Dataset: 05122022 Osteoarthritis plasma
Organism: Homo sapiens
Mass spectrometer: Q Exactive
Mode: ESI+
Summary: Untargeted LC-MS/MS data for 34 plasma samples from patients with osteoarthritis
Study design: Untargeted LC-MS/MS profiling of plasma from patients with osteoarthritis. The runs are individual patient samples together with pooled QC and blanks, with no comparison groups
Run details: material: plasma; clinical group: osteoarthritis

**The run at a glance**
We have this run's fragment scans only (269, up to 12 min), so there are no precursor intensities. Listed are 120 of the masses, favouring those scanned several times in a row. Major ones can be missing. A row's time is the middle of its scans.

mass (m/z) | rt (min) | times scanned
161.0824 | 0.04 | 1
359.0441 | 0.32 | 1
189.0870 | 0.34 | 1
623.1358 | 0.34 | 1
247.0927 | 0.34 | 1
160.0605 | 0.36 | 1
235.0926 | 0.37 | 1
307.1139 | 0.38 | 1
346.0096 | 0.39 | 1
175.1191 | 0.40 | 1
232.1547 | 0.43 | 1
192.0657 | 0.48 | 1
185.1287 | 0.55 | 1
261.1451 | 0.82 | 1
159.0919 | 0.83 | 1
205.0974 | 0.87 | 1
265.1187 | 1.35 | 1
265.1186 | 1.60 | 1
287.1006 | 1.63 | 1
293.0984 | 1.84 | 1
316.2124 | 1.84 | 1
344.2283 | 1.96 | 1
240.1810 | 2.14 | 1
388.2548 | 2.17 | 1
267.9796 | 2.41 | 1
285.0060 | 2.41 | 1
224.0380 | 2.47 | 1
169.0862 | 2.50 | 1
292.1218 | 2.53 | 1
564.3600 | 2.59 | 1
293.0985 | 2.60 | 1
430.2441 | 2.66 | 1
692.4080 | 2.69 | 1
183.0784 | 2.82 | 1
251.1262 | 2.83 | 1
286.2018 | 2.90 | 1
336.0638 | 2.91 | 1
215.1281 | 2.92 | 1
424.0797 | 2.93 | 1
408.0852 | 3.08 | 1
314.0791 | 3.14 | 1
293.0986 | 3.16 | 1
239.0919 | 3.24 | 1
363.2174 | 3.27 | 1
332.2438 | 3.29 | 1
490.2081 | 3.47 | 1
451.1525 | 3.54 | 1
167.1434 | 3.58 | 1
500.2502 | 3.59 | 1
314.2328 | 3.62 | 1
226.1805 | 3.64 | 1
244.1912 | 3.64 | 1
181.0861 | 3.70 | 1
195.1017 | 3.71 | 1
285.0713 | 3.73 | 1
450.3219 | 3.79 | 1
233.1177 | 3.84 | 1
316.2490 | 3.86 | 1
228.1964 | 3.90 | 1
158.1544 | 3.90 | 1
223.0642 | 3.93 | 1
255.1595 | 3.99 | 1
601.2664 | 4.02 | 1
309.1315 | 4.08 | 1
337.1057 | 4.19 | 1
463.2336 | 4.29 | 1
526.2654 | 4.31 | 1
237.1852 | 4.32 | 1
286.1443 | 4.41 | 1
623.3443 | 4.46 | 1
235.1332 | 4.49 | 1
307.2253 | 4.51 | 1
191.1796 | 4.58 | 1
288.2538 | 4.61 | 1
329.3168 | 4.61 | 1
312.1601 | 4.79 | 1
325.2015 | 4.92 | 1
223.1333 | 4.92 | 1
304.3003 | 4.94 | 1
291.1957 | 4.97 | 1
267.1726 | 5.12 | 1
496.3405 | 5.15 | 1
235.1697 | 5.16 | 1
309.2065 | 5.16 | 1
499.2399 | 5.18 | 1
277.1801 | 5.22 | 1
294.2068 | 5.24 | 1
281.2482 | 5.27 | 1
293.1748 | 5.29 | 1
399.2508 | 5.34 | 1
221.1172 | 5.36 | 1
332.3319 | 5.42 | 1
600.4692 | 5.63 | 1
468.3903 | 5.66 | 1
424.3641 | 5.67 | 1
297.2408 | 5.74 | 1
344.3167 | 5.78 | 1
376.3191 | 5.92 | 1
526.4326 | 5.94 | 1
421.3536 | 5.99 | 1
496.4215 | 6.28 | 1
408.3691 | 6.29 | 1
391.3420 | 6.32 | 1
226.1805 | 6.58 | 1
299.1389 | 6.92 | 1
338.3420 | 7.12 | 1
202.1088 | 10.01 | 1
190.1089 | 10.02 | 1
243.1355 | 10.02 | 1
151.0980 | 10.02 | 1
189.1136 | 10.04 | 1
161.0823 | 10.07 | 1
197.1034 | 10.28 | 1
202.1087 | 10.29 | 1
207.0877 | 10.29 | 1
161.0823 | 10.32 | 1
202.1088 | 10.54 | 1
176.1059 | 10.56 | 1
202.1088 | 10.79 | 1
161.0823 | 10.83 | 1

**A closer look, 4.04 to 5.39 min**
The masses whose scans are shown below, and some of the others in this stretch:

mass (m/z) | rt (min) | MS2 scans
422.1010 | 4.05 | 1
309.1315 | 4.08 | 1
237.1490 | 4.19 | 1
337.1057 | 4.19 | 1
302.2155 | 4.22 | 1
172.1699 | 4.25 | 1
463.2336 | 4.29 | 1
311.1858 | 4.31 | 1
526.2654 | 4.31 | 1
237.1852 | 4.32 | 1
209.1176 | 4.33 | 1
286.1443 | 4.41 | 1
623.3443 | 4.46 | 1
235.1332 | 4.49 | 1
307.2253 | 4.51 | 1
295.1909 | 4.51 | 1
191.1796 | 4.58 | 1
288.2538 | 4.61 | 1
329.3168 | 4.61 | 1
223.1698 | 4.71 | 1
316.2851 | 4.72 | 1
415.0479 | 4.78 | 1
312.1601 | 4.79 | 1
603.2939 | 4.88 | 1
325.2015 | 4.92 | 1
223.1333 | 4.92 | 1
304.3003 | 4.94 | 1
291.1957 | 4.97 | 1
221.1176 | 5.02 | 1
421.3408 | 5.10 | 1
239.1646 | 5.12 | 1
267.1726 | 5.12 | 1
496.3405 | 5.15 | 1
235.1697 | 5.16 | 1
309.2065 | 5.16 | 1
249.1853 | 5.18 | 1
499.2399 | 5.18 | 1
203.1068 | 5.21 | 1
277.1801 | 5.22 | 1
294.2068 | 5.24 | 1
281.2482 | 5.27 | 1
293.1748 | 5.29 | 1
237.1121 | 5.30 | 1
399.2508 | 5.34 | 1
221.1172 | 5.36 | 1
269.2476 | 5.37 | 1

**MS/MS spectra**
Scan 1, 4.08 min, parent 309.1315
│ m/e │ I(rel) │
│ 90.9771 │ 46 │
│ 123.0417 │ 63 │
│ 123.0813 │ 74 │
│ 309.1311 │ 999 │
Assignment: Best ion formula, uncertain: C14H22NaO6+.
Structure candidates for C14H22O6 [M+Na]+, most likely first:
- OCCOCCOc1ccc(OCCOCCO)cc1 (11%)
- C=CCOC1OC(C)C2OC(C)(C)OC2C1OC(C)=O (5%)
- (6-acetyloxy-3,6-dimethyl-2,7-dioxooctan-3-yl) acetate, CC(=O)OC(C)(CCC(C)(OC(C)=O)C(C)=O)C(C)=O (4%)
- none of these (80%)
Peak formulas, by exact mass:
- 123.0417: C5H8NaO2+
- 123.0813: C8H11O+
- 309.1311: C14H22NaO6+ precursor

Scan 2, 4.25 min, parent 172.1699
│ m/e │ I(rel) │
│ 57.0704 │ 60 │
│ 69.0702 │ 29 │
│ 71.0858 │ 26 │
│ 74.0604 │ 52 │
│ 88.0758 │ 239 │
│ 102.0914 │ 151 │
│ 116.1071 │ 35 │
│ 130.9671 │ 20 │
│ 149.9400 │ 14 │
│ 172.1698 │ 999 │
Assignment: Likely Decanamide, CCCCCCCCCC(N)=O (C10H21NO, [M+H]+). Class: Fatty Acyls.
Structure candidates for C10H21NO [M+H]+, most likely first:
- Decanamide, CCCCCCCCCC(N)=O (73%)
- none of these (27%)
Peak formulas, by exact mass:
- 57.0704: C4H9+
- 69.0702: C5H9+
- 71.0858: C5H11+
- 74.0604: C3H8NO+
- 88.0758: C4H10NO+
- 102.0914: C5H12NO+
- 116.1071: C6H14NO+
- 172.1698: C10H22NO+ precursor

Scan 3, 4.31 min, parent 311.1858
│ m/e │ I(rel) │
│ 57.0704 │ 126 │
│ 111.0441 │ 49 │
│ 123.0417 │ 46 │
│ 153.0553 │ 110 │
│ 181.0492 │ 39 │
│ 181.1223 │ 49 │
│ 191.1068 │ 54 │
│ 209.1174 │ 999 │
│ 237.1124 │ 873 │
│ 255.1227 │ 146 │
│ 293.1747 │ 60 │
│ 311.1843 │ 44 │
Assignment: C17H27O5+; most likely C17H26O5 as [M+H]+. No structure assigned.
Peak formulas, by exact mass:
- 57.0704: C4H9+
- 111.0441: C6H7O2+
- 153.0553: C8H9O3+
- 181.1223: C11H17O2+
- 191.1068: C12H15O2+
- 209.1174: C12H17O3+
- 237.1124: C13H17O4+
- 255.1227: C13H19O5+
- 293.1747: C17H25O4+
- 311.1843: C17H27O5+ precursor

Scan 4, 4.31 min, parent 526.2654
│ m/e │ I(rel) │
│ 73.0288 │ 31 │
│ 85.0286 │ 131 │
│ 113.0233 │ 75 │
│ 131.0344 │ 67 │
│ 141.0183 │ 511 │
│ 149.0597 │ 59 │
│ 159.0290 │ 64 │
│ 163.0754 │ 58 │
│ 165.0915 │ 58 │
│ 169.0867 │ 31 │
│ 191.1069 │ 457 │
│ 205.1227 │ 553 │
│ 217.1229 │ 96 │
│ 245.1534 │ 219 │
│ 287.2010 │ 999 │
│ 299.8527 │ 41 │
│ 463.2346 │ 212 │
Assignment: C26H40NO10+; most likely C26H36O10 as [M+NH4]+. No structure assigned. Class: Prenol lipids.
Peak formulas, by exact mass:
- 85.0286: C4H5O2+
- 113.0233: C5H5O3+
- 131.0344: C5H7O4+
- 141.0183: C6H5O4+
- 149.0597: C9H9O2+
- 159.0290: C6H7O5+
- 163.0754: C10H11O2+
- 165.0915: C10H13O2+
- 191.1069: C12H15O2+
- 205.1227: C13H17O2+
- 217.1229: C14H17O2+
- 245.1534: C16H21O2+
- 287.2010: C19H27O2+
- 463.2346: C25H35O8+

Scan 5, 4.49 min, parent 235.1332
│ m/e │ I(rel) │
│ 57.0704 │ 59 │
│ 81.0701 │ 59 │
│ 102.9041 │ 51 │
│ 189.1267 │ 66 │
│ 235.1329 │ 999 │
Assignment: C14H19O3+; most likely C14H18O3 as [M+H]+. No structure assigned.
Peak formulas, by exact mass:
- 57.0704: C4H9+
- 81.0701: C6H9+
- 189.1267: C13H17O+
- 235.1329: C14H19O3+ precursor

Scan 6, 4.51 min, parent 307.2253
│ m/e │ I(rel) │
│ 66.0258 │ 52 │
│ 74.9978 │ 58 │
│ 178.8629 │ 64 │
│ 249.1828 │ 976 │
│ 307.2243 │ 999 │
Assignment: Best ion formula, uncertain: C17H32NaO3+.
Structure candidates for C17H32O3 [M+Na]+, most likely first:
- 2-tetradecyloxirane-2-carboxylic acid, CCCCCCCCCCCCCCC1(C(=O)O)CO1 (26%)
- none of these (74%)
Peak formulas, by exact mass:
- 249.1828: C14H26NaO2+
- 307.2243: C17H32NaO3+ precursor

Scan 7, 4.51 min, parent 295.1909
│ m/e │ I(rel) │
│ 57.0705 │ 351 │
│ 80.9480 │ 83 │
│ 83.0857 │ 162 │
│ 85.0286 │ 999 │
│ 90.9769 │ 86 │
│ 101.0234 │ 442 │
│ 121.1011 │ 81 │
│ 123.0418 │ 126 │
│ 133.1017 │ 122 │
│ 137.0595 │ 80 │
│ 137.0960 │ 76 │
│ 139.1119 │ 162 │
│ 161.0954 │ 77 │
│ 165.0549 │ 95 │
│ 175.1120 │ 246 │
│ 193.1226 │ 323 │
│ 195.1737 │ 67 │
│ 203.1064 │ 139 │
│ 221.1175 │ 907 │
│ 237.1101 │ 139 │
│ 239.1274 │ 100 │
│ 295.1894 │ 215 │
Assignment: C17H27O4+; most likely C17H26O4 as [M+H]+. No structure assigned.
Peak formulas, by exact mass:
- 57.0705: C4H9+
- 83.0857: C6H11+
- 85.0286: C4H5O2+
- 101.0234: C4H5O3+
- 121.1011: C9H13+
- 133.1017: C10H13+
- 137.0595: C8H9O2+
- 137.0960: C9H13O+
- 139.1119: C9H15O+
- 161.0954: C11H13O+
- 165.0549: C9H9O3+
- 175.1120: C12H15O+
- 193.1226: C12H17O2+
- 195.1737: C13H23O+
- 221.1175: C13H17O3+
- 239.1274: C13H19O4+
- 295.1894: C17H27O4+ precursor

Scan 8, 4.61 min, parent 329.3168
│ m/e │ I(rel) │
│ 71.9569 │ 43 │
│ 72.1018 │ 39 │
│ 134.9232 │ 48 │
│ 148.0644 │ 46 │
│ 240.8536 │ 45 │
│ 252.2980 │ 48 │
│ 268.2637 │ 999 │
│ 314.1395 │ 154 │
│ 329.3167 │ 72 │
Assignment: Best ion formula, uncertain: C19H41N2O2+.
Structure candidates for C19H40N2O2 [M+H]+, most likely first:
- N,N-dimethyl-3-(tetradecanoylamino)propan-1-amine oxide, CCCCCCCCCCCCCC(=O)NCCC[N+](C)(C)[O-] (22%)
- none of these (78%)
Peak formulas, by exact mass:
- 268.2637: C17H34NO+
- 329.3167: C19H41N2O2+ precursor

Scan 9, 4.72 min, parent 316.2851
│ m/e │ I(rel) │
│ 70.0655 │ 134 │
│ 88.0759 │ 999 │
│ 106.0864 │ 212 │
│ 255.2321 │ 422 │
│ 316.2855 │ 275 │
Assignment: [M+H]+ of C18H37NO3; probably N,N-bis(2-hydroxyethyl)tetradecanamide, CCCCCCCCCCCCCC(=O)N(CCO)CCO or a near isomer. Class: Fatty Acyls.
Peak formulas, by exact mass:
- 70.0655: C4H8N+
- 88.0759: C4H10NO+
- 106.0864: C4H12NO2+
- 255.2321: C16H31O2+
- 316.2855: C18H38NO3+ precursor

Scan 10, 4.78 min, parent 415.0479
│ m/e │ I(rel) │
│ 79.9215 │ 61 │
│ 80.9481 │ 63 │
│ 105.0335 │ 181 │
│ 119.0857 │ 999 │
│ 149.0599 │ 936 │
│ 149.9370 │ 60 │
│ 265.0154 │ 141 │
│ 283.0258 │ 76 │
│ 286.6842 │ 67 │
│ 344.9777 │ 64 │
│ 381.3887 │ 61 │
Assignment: Low-mass fragments fit 119.0857 C9H11+. Tentative formulas, best first: C11H15N2O15+, score 0.32.

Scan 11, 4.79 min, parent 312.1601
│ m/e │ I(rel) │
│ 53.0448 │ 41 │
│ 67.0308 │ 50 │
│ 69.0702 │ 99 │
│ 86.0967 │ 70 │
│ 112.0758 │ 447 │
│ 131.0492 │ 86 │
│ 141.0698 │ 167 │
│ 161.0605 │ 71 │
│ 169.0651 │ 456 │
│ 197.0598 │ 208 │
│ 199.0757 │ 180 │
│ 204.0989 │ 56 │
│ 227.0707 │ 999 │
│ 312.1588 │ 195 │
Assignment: Likely Piperettine, O=C(C=CC=CC=Cc1ccc2c(c1)OCO2)N1CCCCC1 (C19H21NO3, [M+H]+). Class: Benzodioxoles.
Structure candidates for C19H21NO3 [M+H]+, most likely first:
- Piperettine, O=C(C=CC=CC=Cc1ccc2c(c1)OCO2)N1CCCCC1 (71%)
- none of these (29%)
Peak formulas, by exact mass:
- 69.0702: C5H9+
- 86.0967: C5H12N+
- 112.0758: C6H10NO+
- 131.0492: C9H7O+
- 141.0698: C11H9+
- 161.0605: C10H9O2+
- 169.0651: C12H9O+
- 197.0598: C13H9O2+
- 199.0757: C13H11O2+
- 227.0707: C14H11O3+
- 312.1588: C19H22NO3+ precursor

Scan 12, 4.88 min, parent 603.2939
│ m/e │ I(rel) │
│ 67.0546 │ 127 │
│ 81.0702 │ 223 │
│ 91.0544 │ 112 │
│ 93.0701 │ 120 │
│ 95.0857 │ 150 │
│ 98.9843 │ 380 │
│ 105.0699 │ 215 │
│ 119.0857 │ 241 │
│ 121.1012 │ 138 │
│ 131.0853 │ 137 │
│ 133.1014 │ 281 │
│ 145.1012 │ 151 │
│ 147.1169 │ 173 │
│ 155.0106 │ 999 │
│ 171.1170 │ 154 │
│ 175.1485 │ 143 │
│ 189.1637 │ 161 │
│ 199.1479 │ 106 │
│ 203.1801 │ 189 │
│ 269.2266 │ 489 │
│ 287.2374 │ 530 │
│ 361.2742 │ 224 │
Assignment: Best ion formula, uncertain: C29H48O11P+.
Peak formulas, by exact mass:
- 67.0546: C5H7+
- 81.0702: C6H9+
- 91.0544: C7H7+
- 93.0701: C7H9+
- 95.0857: C7H11+
- 98.9843: H4O4P+
- 105.0699: C8H9+
- 119.0857: C9H11+
- 121.1012: C9H13+
- 131.0853: C10H11+
- 133.1014: C10H13+
- 145.1012: C11H13+
- 147.1169: C11H15+
- 155.0106: C3H8O5P+
- 171.1170: C13H15+
- 175.1485: C13H19+
- 189.1637: C14H21+
- 199.1479: C15H19+
- 203.1801: C15H23+
- 269.2266: C20H29+
- 287.2374: C20H31O+
- 361.2742: C23H37O3+

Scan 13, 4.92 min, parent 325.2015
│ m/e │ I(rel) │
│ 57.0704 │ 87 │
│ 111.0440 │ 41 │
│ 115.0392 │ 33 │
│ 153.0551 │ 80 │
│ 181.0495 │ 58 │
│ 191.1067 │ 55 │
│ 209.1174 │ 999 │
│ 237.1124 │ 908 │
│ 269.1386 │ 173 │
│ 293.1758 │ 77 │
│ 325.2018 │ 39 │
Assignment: C18H29O5+; most likely C18H28O5 as [M+H]+. No structure assigned.
Peak formulas, by exact mass:
- 57.0704: C4H9+
- 111.0440: C6H7O2+
- 153.0551: C8H9O3+
- 181.0495: C9H9O4+
- 191.1067: C12H15O2+
- 209.1174: C12H17O3+
- 237.1124: C13H17O4+
- 269.1386: C14H21O5+
- 293.1758: C17H25O4+
- 325.2018: C18H29O5+ precursor

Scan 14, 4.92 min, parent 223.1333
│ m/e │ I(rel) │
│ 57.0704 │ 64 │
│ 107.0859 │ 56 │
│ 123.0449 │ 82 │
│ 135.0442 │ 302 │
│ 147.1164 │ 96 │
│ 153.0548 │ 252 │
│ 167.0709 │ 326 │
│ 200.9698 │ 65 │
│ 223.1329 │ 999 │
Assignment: C13H19O3+; most likely C13H18O3 as [M+H]+. No structure assigned.
Peak formulas, by exact mass:
- 57.0704: C4H9+
- 107.0859: C8H11+
- 123.0449: C7H7O2+
- 135.0442: C8H7O2+
- 147.1164: C11H15+
- 153.0548: C8H9O3+
- 167.0709: C9H11O3+
- 223.1329: C13H19O3+ precursor

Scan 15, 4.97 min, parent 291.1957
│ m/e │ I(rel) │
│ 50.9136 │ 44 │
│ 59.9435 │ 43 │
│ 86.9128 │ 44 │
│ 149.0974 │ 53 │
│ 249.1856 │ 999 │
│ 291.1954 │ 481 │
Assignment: C18H27O3+; most likely C18H26O3 as [M+H]+. No structure assigned.
Structure candidates for C18H26O3 [M+H]+, most likely first:
- Inocoterone acetate, CCC1=C2CCC3(C)C(OC(C)=O)CCC3C2CCC1=O (26%)
- COc1cc(C)c(OC(C)=O)c2c1C(C)CCC2C(C)C (4%)
- none of these (70%)
Peak formulas, by exact mass:
- 249.1856: C16H25O2+
- 291.1954: C18H27O3+ precursor

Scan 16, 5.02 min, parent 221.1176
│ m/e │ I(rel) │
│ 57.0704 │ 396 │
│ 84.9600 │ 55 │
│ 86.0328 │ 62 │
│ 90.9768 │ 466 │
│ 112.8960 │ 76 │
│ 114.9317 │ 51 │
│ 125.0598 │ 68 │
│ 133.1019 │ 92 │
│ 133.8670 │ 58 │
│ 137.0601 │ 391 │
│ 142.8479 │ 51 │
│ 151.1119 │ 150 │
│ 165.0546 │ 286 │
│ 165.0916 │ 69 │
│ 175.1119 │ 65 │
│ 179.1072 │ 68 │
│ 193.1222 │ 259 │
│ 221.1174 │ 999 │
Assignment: The ion is C13H17O3+.
Peak formulas, by exact mass:
- 57.0704: C4H9+
- 125.0598: C7H9O2+
- 133.1019: C10H13+
- 137.0601: C8H9O2+
- 151.1119: C10H15O+
- 165.0546: C9H9O3+
- 165.0916: C10H13O2+
- 175.1119: C12H15O+
- 179.1072: C11H15O2+
- 193.1222: C12H17O2+
- 221.1174: C13H17O3+ precursor

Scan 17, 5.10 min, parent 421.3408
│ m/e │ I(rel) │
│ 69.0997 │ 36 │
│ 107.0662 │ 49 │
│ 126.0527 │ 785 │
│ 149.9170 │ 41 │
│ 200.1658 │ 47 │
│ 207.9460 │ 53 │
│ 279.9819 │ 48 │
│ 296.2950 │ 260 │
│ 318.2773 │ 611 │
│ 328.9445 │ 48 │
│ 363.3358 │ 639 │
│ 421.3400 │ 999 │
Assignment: [M+Na]+ of C23H46N2O3; probably pendecamaine, CCCCCCCCCCCCCCCC(=O)NCCC[N+](C)(C)CC(=O)[O-] or a near isomer.
Peak formulas, by exact mass:
- 126.0527: C4H9NNaO2+
- 296.2950: C19H38NO+
- 318.2773: C19H37NNaO+
- 363.3358: C21H44N2NaO+
- 421.3400: C23H46N2NaO3+ precursor

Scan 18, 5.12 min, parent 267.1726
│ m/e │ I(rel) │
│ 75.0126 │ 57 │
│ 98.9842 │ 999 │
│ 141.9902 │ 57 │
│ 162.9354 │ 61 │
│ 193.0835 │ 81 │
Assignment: C12H28O4P+; most likely C12H27O4P as [M+H]+. No structure assigned. Class: Organic phosphoric acids and derivatives.
Structure candidates for C12H27O4P [M+H]+, most likely first:
- Tributyl phosphate, CCCCOP(=O)(OCCCC)OCCCC (31%)
- Triisobutyl phosphate, CC(C)COP(=O)(OCC(C)C)OCC(C)C (6%)
- none of these (63%)
Peak formulas, by exact mass:
- 98.9842: H4O4P+

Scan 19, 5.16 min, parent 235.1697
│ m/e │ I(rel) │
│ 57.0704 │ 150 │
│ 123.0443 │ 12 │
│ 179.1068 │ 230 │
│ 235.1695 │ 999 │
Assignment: [M+H]+ of C15H22O2; a weak lead is 3,5-Ditert-butyl-4-hydroxybenzaldehyde, CC(C)(C)c1cc(C=O)cc(C(C)(C)C)c1O or something close to it.
Structure candidates for C15H22O2 [M+H]+, most likely first:
- 3,5-Ditert-butyl-4-hydroxybenzaldehyde, CC(C)(C)c1cc(C=O)cc(C(C)(C)C)c1O (44%)
- 3,5-Di-tert-butylsalicylaldehyde, CC(C)(C)c1cc(C=O)c(O)c(C(C)(C)C)c1 (6%)
- none of these (50%)
Peak formulas, by exact mass:
- 57.0704: C4H9+
- 123.0443: C7H7O2+
- 179.1068: C11H15O2+
- 235.1695: C15H23O2+ precursor

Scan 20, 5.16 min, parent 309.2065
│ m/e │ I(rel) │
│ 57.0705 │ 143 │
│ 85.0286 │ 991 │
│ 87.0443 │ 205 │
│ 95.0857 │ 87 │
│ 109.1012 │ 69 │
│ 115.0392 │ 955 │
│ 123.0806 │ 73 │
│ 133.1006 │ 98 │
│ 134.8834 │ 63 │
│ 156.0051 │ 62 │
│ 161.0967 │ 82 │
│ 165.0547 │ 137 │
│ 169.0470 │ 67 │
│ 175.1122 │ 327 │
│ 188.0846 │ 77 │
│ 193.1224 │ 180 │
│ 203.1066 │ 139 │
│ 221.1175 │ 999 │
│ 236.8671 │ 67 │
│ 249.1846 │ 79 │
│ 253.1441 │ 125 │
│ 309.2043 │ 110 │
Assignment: C18H29O4+; most likely C18H28O4 as [M+H]+. No structure assigned.
Peak formulas, by exact mass:
- 57.0705: C4H9+
- 85.0286: C4H5O2+
- 87.0443: C4H7O2+
- 95.0857: C7H11+
- 109.1012: C8H13+
- 115.0392: C5H7O3+
- 123.0806: C8H11O+
- 133.1006: C10H13+
- 161.0967: C11H13O+
- 165.0547: C9H9O3+
- 175.1122: C12H15O+
- 193.1224: C12H17O2+
- 221.1175: C13H17O3+
- 249.1846: C16H25O2+
- 253.1441: C14H21O4+
- 309.2043: C18H29O4+ precursor

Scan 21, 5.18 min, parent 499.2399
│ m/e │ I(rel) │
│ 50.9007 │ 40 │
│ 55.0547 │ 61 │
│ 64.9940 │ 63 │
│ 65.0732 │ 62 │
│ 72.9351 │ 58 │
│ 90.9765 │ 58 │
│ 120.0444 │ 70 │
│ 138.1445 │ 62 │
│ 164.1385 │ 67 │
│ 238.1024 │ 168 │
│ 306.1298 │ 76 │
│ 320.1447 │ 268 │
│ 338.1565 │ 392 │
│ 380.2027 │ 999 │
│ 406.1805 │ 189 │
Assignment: Likely CC(C)c1c(C(=O)Nc2ccccc2)c(-c2ccccc2)c(-c2ccc(F)cc2)n1CCCCC(=O)O (C31H31FN2O3, [M+H]+). Class: Pyrroles.
Structure candidates for C31H31FN2O3 [M+H]+, most likely first:
- CC(C)c1c(C(=O)Nc2ccccc2)c(-c2ccccc2)c(-c2ccc(F)cc2)n1CCCCC(=O)O (77%)
- none of these (23%)
Peak formulas, by exact mass:
- 55.0547: C4H7+
- 120.0444: C7H6NO+
- 238.1024: C16H13FN+
- 306.1298: C20H17FNO+
- 338.1565: C21H21FNO2+

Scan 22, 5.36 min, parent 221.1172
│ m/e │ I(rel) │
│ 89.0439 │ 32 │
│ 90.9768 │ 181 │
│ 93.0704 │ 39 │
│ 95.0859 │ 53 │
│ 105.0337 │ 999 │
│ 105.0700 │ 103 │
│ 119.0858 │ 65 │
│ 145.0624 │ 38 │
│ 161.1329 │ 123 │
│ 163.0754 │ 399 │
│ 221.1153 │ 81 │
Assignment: C13H17O3+; most likely C13H16O3 as [M+H]+. No structure assigned.
Peak formulas, by exact mass:
- 95.0859: C7H11+
- 105.0337: C7H5O+
- 105.0700: C8H9+
- 119.0858: C9H11+
- 163.0754: C10H11O2+
- 221.1153: C13H17O3+ precursor

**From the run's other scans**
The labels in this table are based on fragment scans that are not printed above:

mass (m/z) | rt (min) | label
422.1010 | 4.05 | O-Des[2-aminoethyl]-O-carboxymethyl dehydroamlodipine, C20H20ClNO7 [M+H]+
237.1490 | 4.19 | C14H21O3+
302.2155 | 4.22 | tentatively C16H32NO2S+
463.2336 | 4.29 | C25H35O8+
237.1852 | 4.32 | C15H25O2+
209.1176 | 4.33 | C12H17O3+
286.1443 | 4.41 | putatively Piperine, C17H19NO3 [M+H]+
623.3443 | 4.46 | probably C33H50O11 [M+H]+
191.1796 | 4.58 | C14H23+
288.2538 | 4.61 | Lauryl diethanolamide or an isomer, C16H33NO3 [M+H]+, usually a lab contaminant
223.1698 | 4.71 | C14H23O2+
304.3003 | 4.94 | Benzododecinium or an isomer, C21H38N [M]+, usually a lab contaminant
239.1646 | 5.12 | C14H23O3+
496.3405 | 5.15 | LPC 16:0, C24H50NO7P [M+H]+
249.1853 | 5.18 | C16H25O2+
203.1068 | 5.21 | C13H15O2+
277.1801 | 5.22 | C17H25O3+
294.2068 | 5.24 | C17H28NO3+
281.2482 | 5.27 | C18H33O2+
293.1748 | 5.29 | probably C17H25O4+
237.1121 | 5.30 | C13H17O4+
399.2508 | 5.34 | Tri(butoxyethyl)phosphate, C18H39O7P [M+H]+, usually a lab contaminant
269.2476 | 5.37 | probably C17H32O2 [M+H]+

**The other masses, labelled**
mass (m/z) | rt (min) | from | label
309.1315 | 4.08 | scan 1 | tentatively C14H22NaO6+
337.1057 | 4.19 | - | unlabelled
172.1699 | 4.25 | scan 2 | likely Decanamide, C10H21NO [M+H]+
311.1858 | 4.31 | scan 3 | probably C17H26O5 [M+H]+
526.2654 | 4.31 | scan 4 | probably C26H36O10 [M+NH4]+
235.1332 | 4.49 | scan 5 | probably C14H18O3 [M+H]+
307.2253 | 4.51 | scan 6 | tentatively C17H32NaO3+
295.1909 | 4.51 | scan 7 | probably C17H26O4 [M+H]+
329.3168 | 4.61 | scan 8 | tentatively C19H41N2O2+
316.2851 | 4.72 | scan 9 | likely N,N-bis(2-hydroxyethyl)tetradecanamide or an isomer, C18H37NO3 [M+H]+, usually a lab contaminant
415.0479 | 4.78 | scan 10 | unlabelled
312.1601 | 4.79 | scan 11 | likely Piperettine, C19H21NO3 [M+H]+
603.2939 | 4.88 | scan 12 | tentatively C29H48O11P+
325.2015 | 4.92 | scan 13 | probably C18H28O5 [M+H]+
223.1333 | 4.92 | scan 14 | probably C13H18O3 [M+H]+
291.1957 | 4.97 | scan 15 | probably C18H26O3 [M+H]+
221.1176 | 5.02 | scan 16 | C13H17O3+
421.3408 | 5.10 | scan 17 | likely pendecamaine or an isomer, C23H46N2O3 [M+Na]+, usually a lab contaminant
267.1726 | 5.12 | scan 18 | probably C12H27O4P [M+H]+
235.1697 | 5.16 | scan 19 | tentatively 3,5-Ditert-butyl-4-hydroxybenzaldehyde or an isomer, C15H22O2 [M+H]+, usually a lab contaminant
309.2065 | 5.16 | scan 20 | probably C18H28O4 [M+H]+
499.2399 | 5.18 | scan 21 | likely CC(C)c1c(C(=O)Nc2ccccc2)c(-c2ccccc2)c(-c2ccc(F)cc2)n1CCCCC(=O)O, C31H31FN2O3 [M+H]+
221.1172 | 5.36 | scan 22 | probably C13H16O3 [M+H]+